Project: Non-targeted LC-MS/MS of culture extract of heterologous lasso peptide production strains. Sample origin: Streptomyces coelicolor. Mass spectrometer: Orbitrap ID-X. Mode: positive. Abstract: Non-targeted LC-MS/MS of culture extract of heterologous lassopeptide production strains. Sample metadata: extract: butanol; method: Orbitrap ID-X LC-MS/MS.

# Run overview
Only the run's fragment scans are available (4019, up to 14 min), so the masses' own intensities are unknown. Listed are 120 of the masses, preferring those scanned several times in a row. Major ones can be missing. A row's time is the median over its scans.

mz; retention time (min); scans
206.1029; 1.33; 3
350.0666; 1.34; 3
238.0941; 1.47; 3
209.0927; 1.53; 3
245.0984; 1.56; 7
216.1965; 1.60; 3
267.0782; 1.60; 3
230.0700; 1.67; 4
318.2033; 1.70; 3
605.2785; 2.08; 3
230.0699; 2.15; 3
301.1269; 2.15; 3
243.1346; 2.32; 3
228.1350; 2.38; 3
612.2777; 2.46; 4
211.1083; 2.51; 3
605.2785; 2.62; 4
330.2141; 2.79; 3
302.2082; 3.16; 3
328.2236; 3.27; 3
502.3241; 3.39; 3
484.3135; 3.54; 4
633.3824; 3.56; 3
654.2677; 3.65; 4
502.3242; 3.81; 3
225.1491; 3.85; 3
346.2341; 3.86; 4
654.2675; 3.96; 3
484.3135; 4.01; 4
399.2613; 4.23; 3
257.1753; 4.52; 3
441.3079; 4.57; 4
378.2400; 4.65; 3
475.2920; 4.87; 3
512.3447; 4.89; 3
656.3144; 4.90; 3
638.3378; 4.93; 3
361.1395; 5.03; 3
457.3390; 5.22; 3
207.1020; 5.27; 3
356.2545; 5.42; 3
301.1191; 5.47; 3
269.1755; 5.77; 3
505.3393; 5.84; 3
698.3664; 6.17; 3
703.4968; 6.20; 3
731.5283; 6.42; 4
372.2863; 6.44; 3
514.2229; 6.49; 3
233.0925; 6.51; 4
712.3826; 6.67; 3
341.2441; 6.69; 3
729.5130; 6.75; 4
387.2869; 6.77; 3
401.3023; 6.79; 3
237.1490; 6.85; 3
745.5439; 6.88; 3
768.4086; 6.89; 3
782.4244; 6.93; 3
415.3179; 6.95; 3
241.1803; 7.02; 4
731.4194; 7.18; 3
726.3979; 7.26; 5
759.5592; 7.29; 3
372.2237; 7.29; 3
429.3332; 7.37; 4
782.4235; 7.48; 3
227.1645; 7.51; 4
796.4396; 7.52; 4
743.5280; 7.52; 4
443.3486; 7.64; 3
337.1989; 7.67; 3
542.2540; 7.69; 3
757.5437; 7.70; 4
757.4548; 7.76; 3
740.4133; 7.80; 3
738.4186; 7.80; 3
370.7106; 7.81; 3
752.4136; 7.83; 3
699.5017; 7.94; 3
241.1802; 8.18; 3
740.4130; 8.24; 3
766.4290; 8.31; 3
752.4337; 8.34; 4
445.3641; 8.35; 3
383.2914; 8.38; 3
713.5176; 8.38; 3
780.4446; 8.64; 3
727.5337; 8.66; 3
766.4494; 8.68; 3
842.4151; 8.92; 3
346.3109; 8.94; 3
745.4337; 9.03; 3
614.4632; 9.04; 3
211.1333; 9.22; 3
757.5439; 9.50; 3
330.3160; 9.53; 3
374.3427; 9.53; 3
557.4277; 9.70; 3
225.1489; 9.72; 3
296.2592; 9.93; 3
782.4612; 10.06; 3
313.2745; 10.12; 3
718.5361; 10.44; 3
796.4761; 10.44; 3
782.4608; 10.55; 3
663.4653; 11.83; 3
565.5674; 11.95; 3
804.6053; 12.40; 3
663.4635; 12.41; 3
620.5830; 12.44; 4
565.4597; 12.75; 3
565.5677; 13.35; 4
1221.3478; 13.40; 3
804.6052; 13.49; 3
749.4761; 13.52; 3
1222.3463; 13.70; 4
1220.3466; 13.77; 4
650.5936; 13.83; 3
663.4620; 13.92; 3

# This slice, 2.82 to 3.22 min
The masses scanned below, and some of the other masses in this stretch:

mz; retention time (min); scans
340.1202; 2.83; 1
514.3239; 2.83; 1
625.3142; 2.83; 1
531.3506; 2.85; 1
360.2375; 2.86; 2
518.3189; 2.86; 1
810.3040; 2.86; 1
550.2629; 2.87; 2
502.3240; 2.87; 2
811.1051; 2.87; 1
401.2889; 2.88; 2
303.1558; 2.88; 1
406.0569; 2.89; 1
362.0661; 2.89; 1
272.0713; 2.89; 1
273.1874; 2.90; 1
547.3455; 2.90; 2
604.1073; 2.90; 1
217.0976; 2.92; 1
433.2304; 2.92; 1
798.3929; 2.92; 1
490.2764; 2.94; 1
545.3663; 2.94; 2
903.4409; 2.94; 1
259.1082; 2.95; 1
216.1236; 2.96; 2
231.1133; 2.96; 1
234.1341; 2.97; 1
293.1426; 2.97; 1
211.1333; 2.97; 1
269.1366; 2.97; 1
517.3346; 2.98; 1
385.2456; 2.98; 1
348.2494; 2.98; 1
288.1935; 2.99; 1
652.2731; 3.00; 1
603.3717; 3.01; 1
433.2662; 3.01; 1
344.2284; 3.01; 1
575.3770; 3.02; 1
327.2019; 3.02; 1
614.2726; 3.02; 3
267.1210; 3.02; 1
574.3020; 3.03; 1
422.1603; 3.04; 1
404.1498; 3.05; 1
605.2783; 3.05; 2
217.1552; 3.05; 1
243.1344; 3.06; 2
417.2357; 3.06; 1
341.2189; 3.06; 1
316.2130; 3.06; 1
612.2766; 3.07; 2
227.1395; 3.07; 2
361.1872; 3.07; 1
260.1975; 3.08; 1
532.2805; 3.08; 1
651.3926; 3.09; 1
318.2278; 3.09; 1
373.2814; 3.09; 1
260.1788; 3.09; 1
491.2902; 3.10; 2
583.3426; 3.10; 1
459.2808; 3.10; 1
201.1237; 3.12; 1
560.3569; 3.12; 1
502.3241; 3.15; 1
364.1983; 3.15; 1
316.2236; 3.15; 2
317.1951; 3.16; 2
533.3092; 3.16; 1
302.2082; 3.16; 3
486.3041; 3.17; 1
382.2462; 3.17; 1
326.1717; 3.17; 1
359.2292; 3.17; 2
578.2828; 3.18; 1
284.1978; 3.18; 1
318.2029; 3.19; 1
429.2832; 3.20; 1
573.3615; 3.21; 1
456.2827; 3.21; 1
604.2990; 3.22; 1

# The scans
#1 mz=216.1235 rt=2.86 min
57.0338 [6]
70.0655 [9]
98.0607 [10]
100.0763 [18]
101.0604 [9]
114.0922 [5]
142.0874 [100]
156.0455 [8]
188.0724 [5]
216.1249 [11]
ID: Likely formula C10H17NO4 ([M+H]+, ion C10H18NO4+).

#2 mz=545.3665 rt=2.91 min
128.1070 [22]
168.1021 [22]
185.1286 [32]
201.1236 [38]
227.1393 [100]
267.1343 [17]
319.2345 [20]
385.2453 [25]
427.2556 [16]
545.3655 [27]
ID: Likely formula C25H48N6O7 ([M+H]+, ion C25H49N6O7+). Estimated probability 0.95. Class: Fatty Acyls.
Ranked candidates for C25H48N6O7 [M+H]+:
  0.15 CC(=O)N(O)CCCCCNC(=O)CCC(=O)N(O)CCCCCNC(=O)CCC(=O)NCCCCCN
  0.08 CC(=O)NCCCCCNC(=O)CCC(=O)N(O)CCCCCNC(=O)CCC(=O)N(O)CCCCCN
  0.05 CC(=O)N(O)CCCCCNC(=O)CCC(=O)NCCCCCNC(=O)CCC(=O)N(O)CCCCCN
  0.72 none of these
Fragment ions:
  128.1070: C7H14NO+
  168.1021: C9H14NO2+
  185.1286: C9H17N2O2+
  201.1236: C9H17N2O3+
  227.1393: C11H19N2O3+
  319.2345: C14H31N4O4+
  385.2453: C18H33N4O5+ loss of C7H16N2O2
  427.2556: C20H35N4O6+ loss of C5H14N2O
  545.3655: C25H49N6O7+ precursor

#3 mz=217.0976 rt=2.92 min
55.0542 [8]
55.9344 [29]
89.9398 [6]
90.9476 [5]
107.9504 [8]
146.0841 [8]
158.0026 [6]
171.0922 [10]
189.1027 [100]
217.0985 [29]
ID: Likely formula C12H12N2O2 ([M+H]+, ion C12H13N2O2+). Estimated probability 0.82.
Fragment ions:
  55.0542: C4H7+ loss of C8H6N2O2
  171.0922: C11H11N2+ loss of CH2O2
  189.1027: C11H13N2O+ loss of CO
  217.0985: C12H13N2O2+ precursor

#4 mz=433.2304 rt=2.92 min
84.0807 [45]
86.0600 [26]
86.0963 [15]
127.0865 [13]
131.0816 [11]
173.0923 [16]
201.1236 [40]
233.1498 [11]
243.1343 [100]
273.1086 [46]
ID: Ion formula probably C18H33N4O8+. Estimated probability 0.63.
Ranked candidates for C18H32N4O8 [M+H]+:
  0.09 O=C(O)CN1CCCN(CC(=O)O)CCN(CC(=O)O)CCCN(CC(=O)O)CC1
  0.03 CC(=O)NCCCCCN(O)C(=O)CCC(=O)NCCCN(O)C(=O)CCC(=O)O (in silico)
  0.88 none of these
Fragment ions:
  84.0807: C5H10N+
  86.0600: C4H8NO+
  86.0963: C5H12N+
  127.0865: C6H11N2O+
  131.0816: C5H11N2O2+
  173.0923: C7H13N2O3+
  201.1236: C9H17N2O3+
  233.1498: C10H21N2O4+
  243.1343: C11H19N2O4+ loss of C7H14N2O4
  273.1086: C11H17N2O6+ loss of C7H16N2O2

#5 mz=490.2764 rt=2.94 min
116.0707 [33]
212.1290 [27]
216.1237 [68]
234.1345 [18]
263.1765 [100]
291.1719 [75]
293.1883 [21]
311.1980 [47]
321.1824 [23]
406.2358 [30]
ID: Low-mass fragments fit 116.0707 C5H10NO2+.

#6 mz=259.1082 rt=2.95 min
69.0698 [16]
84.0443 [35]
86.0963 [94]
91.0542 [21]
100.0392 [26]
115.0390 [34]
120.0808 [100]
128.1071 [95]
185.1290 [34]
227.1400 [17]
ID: Ion formula probably C14H15N2O3+. Estimated probability 0.67.
Fragment ions:
  69.0698: C5H9+ loss of C9H6N2O3
  84.0443: C4H6NO+ loss of C10H9NO2
  91.0542: C7H7+ loss of C7H8N2O3
  100.0392: C4H6NO2+ loss of C10H9NO
  115.0390: C5H7O3+ loss of C9H8N2
  120.0808: C8H10N+ loss of C6H5NO3

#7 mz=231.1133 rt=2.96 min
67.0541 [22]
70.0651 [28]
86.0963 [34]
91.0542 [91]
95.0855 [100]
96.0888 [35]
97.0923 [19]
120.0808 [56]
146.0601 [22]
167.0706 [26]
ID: Ion formula probably C13H15N2O2+. Estimated probability 0.84.
Fragment ions:
  67.0541: C5H7+ loss of C8H8N2O2
  70.0651: C4H8N+ loss of C9H7NO2
  91.0542: C7H7+ loss of C6H8N2O2
  95.0855: C7H11+ loss of C6H4N2O2
  120.0808: C8H10N+ loss of C5H5NO2
  146.0601: C9H8NO+ loss of C4H7NO

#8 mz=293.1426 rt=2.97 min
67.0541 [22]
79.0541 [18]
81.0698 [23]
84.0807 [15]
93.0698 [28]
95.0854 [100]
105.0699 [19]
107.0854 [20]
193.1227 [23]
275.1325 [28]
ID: Losses from the precursor: H2O to 275.1325. Low-mass fragments fit 107.0854 C8H11+, 105.0699 C8H9+, 95.0854 C7H11+, 93.0698 C7H9+, 84.0807 C5H10N+, 81.0698 C6H9+, 79.0541 C6H7+, 67.0541 C5H7+.

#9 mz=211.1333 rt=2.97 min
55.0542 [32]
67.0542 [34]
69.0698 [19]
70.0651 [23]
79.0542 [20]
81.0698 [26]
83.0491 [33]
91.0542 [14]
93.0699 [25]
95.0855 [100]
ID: Low-mass fragments fit 95.0855 C7H11+, 93.0699 C7H9+, 91.0542 C7H7+, 83.0491 C5H7O+, 81.0698 C6H9+, 79.0542 C6H7+, 69.0698 C5H9+, 67.0542 C5H7+, 55.0542 C4H7+.

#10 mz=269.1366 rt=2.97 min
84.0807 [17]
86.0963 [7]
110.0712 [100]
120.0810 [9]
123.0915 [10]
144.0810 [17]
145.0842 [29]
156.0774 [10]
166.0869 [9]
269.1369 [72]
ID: Candidate ion formulas, none certain: C10H17N6O3+, score 0.10. Low-mass fragments fit 144.0810 C10H10N+, 123.0915 C7H11N2+, 120.0810 C8H10N+, 110.0712 C5H8N3+, 86.0963 C5H12N+, 84.0807 C5H10N+. Often a marker: 110.0712 (histidine immonium), 84.0807 (lysine or pipecolate immonium); isomers are possible.

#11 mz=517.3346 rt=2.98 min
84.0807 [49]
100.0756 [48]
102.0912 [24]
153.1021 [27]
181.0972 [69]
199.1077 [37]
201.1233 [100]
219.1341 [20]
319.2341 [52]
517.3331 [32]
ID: [M+H]+ of C23H44N6O7; a weak lead is abloxime / IC202C, NCCCCCN(O)C(=O)CCC(=O)NCCCCCN(O)C(=O)CCC(=O)NCCCCC=NO or something close to it. Estimated probability 0.65.
Ranked candidates for C23H44N6O7 [M+H]+:
  0.21 abloxime / IC202C, NCCCCCN(O)C(=O)CCC(=O)NCCCCCN(O)C(=O)CCC(=O)NCCCCC=NO
  0.79 none of these
Fragment ions:
  84.0807: C5H10N+
  100.0756: C5H10NO+
  102.0912: C5H12NO+
  153.1021: C8H13N2O+
  181.0972: C9H13N2O2+
  199.1077: C9H15N2O3+
  201.1233: C9H17N2O3+
  219.1341: C9H19N2O4+
  319.2341: C14H31N4O4+ loss of C9H14N2O3
  517.3331: C23H45N6O7+ precursor

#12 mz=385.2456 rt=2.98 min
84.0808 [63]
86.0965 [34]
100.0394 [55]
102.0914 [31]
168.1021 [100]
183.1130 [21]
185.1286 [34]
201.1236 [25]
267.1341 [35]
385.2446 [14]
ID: Likely formula C18H32N4O5 ([M+H]+, ion C18H33N4O5+). Estimated probability 0.85. Class: Macrolactams.
Fragment ions:
  84.0808: C5H10N+
  86.0965: C5H12N+
  100.0394: C4H6NO2+
  102.0914: C5H12NO+
  168.1021: C9H14NO2+
  183.1130: C9H15N2O2+
  185.1286: C9H17N2O2+
  201.1236: C9H17N2O3+ loss of C9H16N2O2
  267.1341: C13H19N2O4+ loss of C5H14N2O
  385.2446: C18H33N4O5+ precursor

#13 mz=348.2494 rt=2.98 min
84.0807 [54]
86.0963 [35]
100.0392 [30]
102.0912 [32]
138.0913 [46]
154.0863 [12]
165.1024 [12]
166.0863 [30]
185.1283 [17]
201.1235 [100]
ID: Candidate ion formulas, none certain: C16H34N3O5+, score 0.46. Low-mass fragments fit 154.0863 C8H12NO2+, 138.0913 C8H12NO+, 102.0912 C5H12NO+, 100.0392 C4H6NO2+, 86.0963 C5H12N+, 84.0807 C5H10N+. Often a marker: 86.0963 (leucine or isoleucine immonium), 84.0807 (lysine or pipecolate immonium); isomers are possible.

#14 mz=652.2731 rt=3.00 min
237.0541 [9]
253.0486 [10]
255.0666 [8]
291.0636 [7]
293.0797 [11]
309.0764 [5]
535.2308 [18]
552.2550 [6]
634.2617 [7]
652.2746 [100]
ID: Losses from the precursor: H2O to 634.2617.

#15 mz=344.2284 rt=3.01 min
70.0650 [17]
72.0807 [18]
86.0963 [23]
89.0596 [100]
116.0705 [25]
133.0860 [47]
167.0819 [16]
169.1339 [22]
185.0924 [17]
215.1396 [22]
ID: Ion formula probably C14H34NO8+. Estimated probability 0.90.
Fragment ions:
  89.0596: C4H9O2+
  133.0860: C6H13O3+

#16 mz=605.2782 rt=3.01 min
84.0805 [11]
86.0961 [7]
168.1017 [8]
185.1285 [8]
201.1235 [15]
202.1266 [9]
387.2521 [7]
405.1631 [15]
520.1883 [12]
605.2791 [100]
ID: Candidate ion formulas, none certain: C31H42N4NaO5S+, score 0.08. Low-mass fragments fit 86.0961 C5H12N+, 84.0805 C5H10N+. Often a marker: 86.0961 (leucine or isoleucine immonium), 84.0805 (lysine or pipecolate immonium); isomers are possible.

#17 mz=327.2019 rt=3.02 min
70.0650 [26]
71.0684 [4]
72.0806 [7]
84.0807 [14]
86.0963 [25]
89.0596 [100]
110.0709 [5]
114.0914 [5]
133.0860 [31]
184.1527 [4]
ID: Low-mass fragments fit 133.0860 C6H13O3+, 89.0596 C4H9O2+, 86.0963 C5H12N+, 84.0807 C5H10N+, 72.0806 C4H10N+, 70.0650 C4H8N+. Often a marker: 133.0860 (polyethylene glycol unit), 89.0596 (polyethylene glycol unit), 86.0963 (leucine or isoleucine immonium); isomers are possible.

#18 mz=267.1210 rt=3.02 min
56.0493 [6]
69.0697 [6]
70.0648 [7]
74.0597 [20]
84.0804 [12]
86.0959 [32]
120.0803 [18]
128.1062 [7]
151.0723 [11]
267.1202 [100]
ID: Low-mass fragments fit 120.0803 C8H10N+, 86.0959 C5H12N+, 84.0804 C5H10N+, 74.0597 C3H8NO+, 70.0648 C4H8N+, 69.0697 C5H9+, 56.0493 C3H6N+. Often a marker: 120.0803 (phenylalanine immonium), 86.0959 (leucine or isoleucine immonium), 84.0804 (lysine or pipecolate immonium); isomers are possible.

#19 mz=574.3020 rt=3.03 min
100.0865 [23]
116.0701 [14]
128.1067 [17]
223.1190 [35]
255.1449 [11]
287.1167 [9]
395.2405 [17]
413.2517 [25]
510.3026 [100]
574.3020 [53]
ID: Low-mass fragments fit 116.0701 C5H10NO2+, 100.0865 C4H10N3+.

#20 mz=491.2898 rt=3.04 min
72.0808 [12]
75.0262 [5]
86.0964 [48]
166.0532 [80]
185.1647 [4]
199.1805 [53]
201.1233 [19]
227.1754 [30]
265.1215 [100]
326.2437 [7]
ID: Low-mass fragments fit 86.0964 C5H12N+, 72.0808 C4H10N+. Often a marker: 86.0964 (leucine or isoleucine immonium); isomers are possible.

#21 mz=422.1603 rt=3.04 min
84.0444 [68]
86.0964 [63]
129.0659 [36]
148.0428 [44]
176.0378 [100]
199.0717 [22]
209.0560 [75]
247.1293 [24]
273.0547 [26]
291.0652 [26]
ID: Ion formula probably C16H28N3O8S+. Estimated probability 0.61.
Ranked candidates for C16H27N3O8S [M+H]+:
  0.12 CCC(C)C(NC(=O)C(S)C(N)CCC(=O)O)C(=O)NC(CC(=O)O)C(=O)O
  0.08 CC(C)CC(NC(=O)C(CC(=O)O)NC(=O)C(CS)NC(=O)C(C)O)C(=O)O (in silico)
  0.80 none of these
Fragment ions:
  84.0444: C4H6NO+
  86.0964: C5H12N+
  129.0659: C5H9N2O2+
  148.0428: C5H10NO2S+
  176.0378: C6H10NO3S+
  199.0717: C8H11N2O4+
  209.0560: C9H9N2O4+
  247.1293: C10H19N2O5+ loss of C6H9NO3S
  273.0547: C10H13N2O5S+ loss of C6H15NO3
  291.0652: C10H15N2O6S+ loss of C6H13NO2

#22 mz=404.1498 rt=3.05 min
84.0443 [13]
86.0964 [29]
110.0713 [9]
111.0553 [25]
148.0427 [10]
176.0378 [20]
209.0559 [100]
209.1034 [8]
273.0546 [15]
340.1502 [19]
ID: Candidate ion formulas, none certain: C16H26N3O7S+, score 0.34. Low-mass fragments fit 111.0553 C5H7N2O+, 110.0713 C5H8N3+, 86.0964 C5H12N+, 84.0443 C4H6NO+. Often a marker: 86.0964 (leucine or isoleucine immonium); isomers are possible.

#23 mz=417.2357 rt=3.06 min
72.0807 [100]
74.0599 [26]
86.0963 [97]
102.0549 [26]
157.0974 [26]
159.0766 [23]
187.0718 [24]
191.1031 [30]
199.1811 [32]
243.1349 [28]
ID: Ion formula probably C18H33N4O7+. Estimated probability 0.56.
Fragment ions:
  72.0807: C4H10N+
  74.0599: C3H8NO+
  86.0963: C5H12N+
  102.0549: C4H8NO2+
  157.0974: C7H13N2O2+
  159.0766: C6H11N2O3+
  187.0718: C7H11N2O4+
  191.1031: C7H15N2O4+
  199.1811: C11H23N2O+
  243.1349: C11H19N2O4+ loss of C7H14N2O3

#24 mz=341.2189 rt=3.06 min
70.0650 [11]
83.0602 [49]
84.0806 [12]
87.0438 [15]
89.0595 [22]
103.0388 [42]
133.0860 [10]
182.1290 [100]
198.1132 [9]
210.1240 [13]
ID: Ion formula probably C16H29N4O4+. Estimated probability 0.84.
Fragment ions:
  70.0650: C4H8N+
  83.0602: C4H7N2+
  84.0806: C5H10N+
  87.0438: C4H7O2+
  103.0388: C4H7O3+
  182.1290: C9H16N3O+ loss of C7H13NO3
  198.1132: C10H16NO3+ loss of C6H13N3O
  210.1240: C10H16N3O2+ loss of C6H13NO2

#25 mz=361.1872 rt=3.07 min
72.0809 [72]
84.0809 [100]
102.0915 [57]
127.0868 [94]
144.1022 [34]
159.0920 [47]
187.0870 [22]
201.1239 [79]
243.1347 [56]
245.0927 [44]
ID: Likely formula C18H24N4O4 ([M+H]+, ion C18H25N4O4+). Estimated probability 0.81.
Ranked candidates for C18H24N4O4 [M+H]+:
  0.17 CC(C)C(N)C(=O)NC(Cc1c[nH]c2ccccc12)C(=O)NCC(=O)O
  0.06 CC(C)C(NC(=O)C(N)Cc1c[nH]c2ccccc12)C(=O)NCC(=O)O
  0.77 none of these
Fragment ions:
  72.0809: C4H10N+
  84.0809: C5H10N+
  102.0915: C5H12NO+
  127.0868: C6H11N2O+
  144.1022: C7H14NO2+
  159.0920: C10H11N2+
  187.0870: C11H11N2O+ loss of C7H14N2O3
  201.1239: C9H17N2O3+ loss of C9H8N2O
  243.1347: C11H19N2O4+ loss of C7H6N2
  245.0927: C13H13N2O3+ loss of C5H12N2O

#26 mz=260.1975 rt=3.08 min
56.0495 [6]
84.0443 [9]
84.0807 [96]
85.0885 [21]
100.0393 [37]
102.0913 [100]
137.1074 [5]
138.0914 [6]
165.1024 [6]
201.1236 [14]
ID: Ion formula probably C12H26N3O3+. The call may need more than this one scan. Estimated probability 0.60.
Fragment ions:
  56.0495: C3H6N+
  84.0443: C4H6NO+ loss of C8H20N2O2
  84.0807: C5H10N+ loss of C7H16N2O3
  100.0393: C4H6NO2+ loss of C8H20N2O
  102.0913: C5H12NO+ loss of C7H14N2O2
  137.1074: C8H13N2+
  138.0914: C8H12NO+
  165.1024: C9H13N2O+
  201.1236: C9H17N2O3+ loss of C3H9N

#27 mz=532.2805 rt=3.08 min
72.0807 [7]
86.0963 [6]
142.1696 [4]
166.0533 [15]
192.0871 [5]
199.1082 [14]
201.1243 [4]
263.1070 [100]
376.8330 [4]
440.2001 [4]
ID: Likely formula C23H41N5O7S ([M+H]+, ion C23H42N5O7S+). This scan alone may not settle the call. Estimated probability 0.70.
Fragment ions:
  72.0807: C4H10N+
  86.0963: C5H12N+
  166.0533: C5H12NO3S+
  192.0871: C7H14NO5+
  199.1082: C9H15N2O3+
  201.1243: C9H17N2O3+

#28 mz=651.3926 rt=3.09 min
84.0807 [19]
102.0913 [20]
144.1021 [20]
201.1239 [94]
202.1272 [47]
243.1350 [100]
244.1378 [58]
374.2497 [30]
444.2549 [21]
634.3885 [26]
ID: Low-mass fragments fit 144.1021 C7H14NO2+, 102.0913 C5H12NO+, 84.0807 C5H10N+. Often a marker: 84.0807 (lysine or pipecolate immonium); isomers are possible.

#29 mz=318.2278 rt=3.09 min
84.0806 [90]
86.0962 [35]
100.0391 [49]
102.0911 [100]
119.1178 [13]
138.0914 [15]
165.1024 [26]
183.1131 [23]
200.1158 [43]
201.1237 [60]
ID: Low-mass fragments fit 165.1024 C9H13N2O+, 119.1178 C5H15N2O+, 102.0911 C5H12NO+, 100.0391 C4H6NO2+, 86.0962 C5H12N+, 84.0806 C5H10N+. Often a marker: 86.0962 (leucine or isoleucine immonium), 84.0806 (lysine or pipecolate immonium); isomers are possible.

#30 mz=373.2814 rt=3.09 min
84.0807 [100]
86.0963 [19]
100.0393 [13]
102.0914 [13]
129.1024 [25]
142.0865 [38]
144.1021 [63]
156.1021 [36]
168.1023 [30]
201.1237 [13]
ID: Ion formula probably C18H37N4O4+. Estimated probability 0.58.
Fragment ions:
  84.0807: C5H10N+
  86.0963: C5H12N+
  100.0393: C4H6NO2+
  102.0914: C5H12NO+
  129.1024: C6H13N2O+
  142.0865: C7H12NO2+
  144.1021: C7H14NO2+
  156.1021: C8H14NO2+
  168.1023: C9H14NO2+
  201.1237: C9H17N2O3+ loss of C9H20N2O

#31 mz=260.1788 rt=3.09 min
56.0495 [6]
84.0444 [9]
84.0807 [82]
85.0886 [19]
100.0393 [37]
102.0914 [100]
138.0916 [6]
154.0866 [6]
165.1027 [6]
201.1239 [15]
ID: Low-mass fragments fit 102.0914 C5H12NO+, 84.0807 C5H10N+, 84.0444 C4H6NO+, 56.0495 C3H6N+. Often a marker: 84.0807 (lysine or pipecolate immonium); isomers are possible.

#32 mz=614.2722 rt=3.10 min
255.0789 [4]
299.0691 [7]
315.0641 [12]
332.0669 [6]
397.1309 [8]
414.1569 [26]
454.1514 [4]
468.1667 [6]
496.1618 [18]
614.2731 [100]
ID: No confident match or formula.

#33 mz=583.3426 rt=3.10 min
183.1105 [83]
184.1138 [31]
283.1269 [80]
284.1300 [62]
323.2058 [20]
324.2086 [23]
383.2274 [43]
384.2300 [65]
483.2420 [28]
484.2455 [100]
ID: Likely formula C25H48N6O8 ([M+Na]+, ion C25H48N6NaO8+). Estimated probability 1.00. Class: Fatty Acyls.
Fragment ions:
  183.1105: C7H16N2NaO2+
  284.1300: C20H16N2+•
  383.2274: C16H32N4NaO5+
  483.2420: C20H36N4NaO8+ loss of C5H12N2

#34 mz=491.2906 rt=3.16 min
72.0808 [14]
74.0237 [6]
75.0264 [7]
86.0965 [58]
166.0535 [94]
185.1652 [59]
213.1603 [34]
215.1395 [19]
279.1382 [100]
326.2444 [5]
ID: Candidate ion formulas, none certain: C22H43N4O6S+, score 0.20. Low-mass fragments fit 86.0965 C5H12N+, 74.0237 C2H4NO2+, 72.0808 C4H10N+. Often a marker: 86.0965 (leucine or isoleucine immonium); isomers are possible.

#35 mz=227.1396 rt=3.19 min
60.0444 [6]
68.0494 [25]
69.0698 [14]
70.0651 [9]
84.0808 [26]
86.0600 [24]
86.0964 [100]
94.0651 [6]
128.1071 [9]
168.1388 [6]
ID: Ion formula C11H19N2O3+; adduct and structure open. Estimated probability 1.00. Class: Carboxylic acids and derivatives.
Fragment ions:
  60.0444: C2H6NO+ loss of C9H13NO2
  68.0494: C4H6N+ loss of C7H13NO3
  69.0698: C5H9+ loss of C6H10N2O3
  70.0651: C4H8N+ loss of C7H11NO3
  84.0808: C5H10N+ loss of C6H9NO3
  86.0600: C4H8NO+ loss of C7H11NO2
  86.0964: C5H12N+ loss of C6H7NO3
  94.0651: C6H8N+ loss of C5H11NO3
  128.1071: C7H14NO+ loss of C4H5NO2
  168.1388: C10H18NO+ loss of CHNO2

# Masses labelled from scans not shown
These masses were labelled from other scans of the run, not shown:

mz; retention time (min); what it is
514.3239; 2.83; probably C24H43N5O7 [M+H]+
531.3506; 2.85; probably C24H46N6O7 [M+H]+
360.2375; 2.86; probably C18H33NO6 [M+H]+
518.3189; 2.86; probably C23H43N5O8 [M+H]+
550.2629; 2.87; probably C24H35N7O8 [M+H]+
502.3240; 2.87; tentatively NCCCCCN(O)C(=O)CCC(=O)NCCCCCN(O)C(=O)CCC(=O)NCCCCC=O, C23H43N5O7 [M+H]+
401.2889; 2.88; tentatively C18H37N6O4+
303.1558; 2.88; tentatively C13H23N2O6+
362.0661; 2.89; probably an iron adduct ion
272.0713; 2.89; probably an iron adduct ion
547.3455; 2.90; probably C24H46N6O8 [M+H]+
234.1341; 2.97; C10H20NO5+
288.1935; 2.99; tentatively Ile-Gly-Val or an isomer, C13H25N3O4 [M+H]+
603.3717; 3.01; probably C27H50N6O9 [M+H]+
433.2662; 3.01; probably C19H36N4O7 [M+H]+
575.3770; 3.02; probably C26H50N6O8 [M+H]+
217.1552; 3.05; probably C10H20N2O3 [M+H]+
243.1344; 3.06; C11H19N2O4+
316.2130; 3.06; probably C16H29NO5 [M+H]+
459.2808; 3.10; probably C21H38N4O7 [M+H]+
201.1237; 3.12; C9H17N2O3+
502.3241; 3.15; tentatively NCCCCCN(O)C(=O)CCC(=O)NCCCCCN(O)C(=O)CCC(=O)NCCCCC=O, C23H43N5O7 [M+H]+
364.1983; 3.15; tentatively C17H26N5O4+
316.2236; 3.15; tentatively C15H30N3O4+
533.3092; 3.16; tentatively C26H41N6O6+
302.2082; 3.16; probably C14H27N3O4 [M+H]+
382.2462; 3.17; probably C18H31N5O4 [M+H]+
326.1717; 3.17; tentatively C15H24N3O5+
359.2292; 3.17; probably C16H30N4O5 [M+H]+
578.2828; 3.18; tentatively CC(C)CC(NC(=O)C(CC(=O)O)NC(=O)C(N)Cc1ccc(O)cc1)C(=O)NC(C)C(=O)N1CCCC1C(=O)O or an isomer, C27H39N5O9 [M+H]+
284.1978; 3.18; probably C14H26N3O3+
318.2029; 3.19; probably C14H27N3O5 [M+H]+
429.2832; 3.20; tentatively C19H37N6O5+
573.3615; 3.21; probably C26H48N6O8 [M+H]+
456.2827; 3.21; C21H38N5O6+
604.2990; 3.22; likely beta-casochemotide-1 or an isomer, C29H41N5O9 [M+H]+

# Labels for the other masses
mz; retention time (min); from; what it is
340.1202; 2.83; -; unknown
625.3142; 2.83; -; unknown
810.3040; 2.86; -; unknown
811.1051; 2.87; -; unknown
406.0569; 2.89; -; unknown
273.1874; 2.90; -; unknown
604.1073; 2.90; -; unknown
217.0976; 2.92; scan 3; probably C12H12N2O2 [M+H]+
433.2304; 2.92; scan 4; tentatively C18H33N4O8+
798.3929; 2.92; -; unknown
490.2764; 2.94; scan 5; unknown
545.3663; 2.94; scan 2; probably C25H48N6O7 [M+H]+
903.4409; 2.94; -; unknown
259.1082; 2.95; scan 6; tentatively C14H15N2O3+
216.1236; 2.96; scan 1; probably C10H17NO4 [M+H]+
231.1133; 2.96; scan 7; tentatively C13H15N2O2+
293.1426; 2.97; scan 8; unknown
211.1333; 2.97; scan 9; unknown
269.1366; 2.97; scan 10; unknown
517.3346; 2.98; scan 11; tentatively abloxime / IC202C or an isomer, C23H44N6O7 [M+H]+
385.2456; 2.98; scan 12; probably C18H32N4O5 [M+H]+
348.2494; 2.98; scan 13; unknown
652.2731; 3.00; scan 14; unknown
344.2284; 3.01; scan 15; tentatively C14H34NO8+
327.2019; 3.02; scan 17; unknown
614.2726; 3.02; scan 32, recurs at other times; unknown (perhaps background, or a peak's tail)
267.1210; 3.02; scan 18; unknown
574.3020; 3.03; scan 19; unknown
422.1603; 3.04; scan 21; tentatively C16H28N3O8S+
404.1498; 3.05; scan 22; unknown
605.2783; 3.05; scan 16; unknown
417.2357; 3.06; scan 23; tentatively C18H33N4O7+
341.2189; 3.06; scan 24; tentatively C16H29N4O4+
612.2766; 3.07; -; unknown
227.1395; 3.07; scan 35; C11H19N2O3+
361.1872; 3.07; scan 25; probably C18H24N4O4 [M+H]+
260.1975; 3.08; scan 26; tentatively C12H26N3O3+
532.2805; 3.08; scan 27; probably C23H41N5O7S [M+H]+
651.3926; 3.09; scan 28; unknown
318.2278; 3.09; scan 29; unknown
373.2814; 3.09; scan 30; tentatively C18H37N4O4+
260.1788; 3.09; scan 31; unknown
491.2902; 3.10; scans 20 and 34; unknown
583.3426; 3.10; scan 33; probably C25H48N6O8 [M+Na]+
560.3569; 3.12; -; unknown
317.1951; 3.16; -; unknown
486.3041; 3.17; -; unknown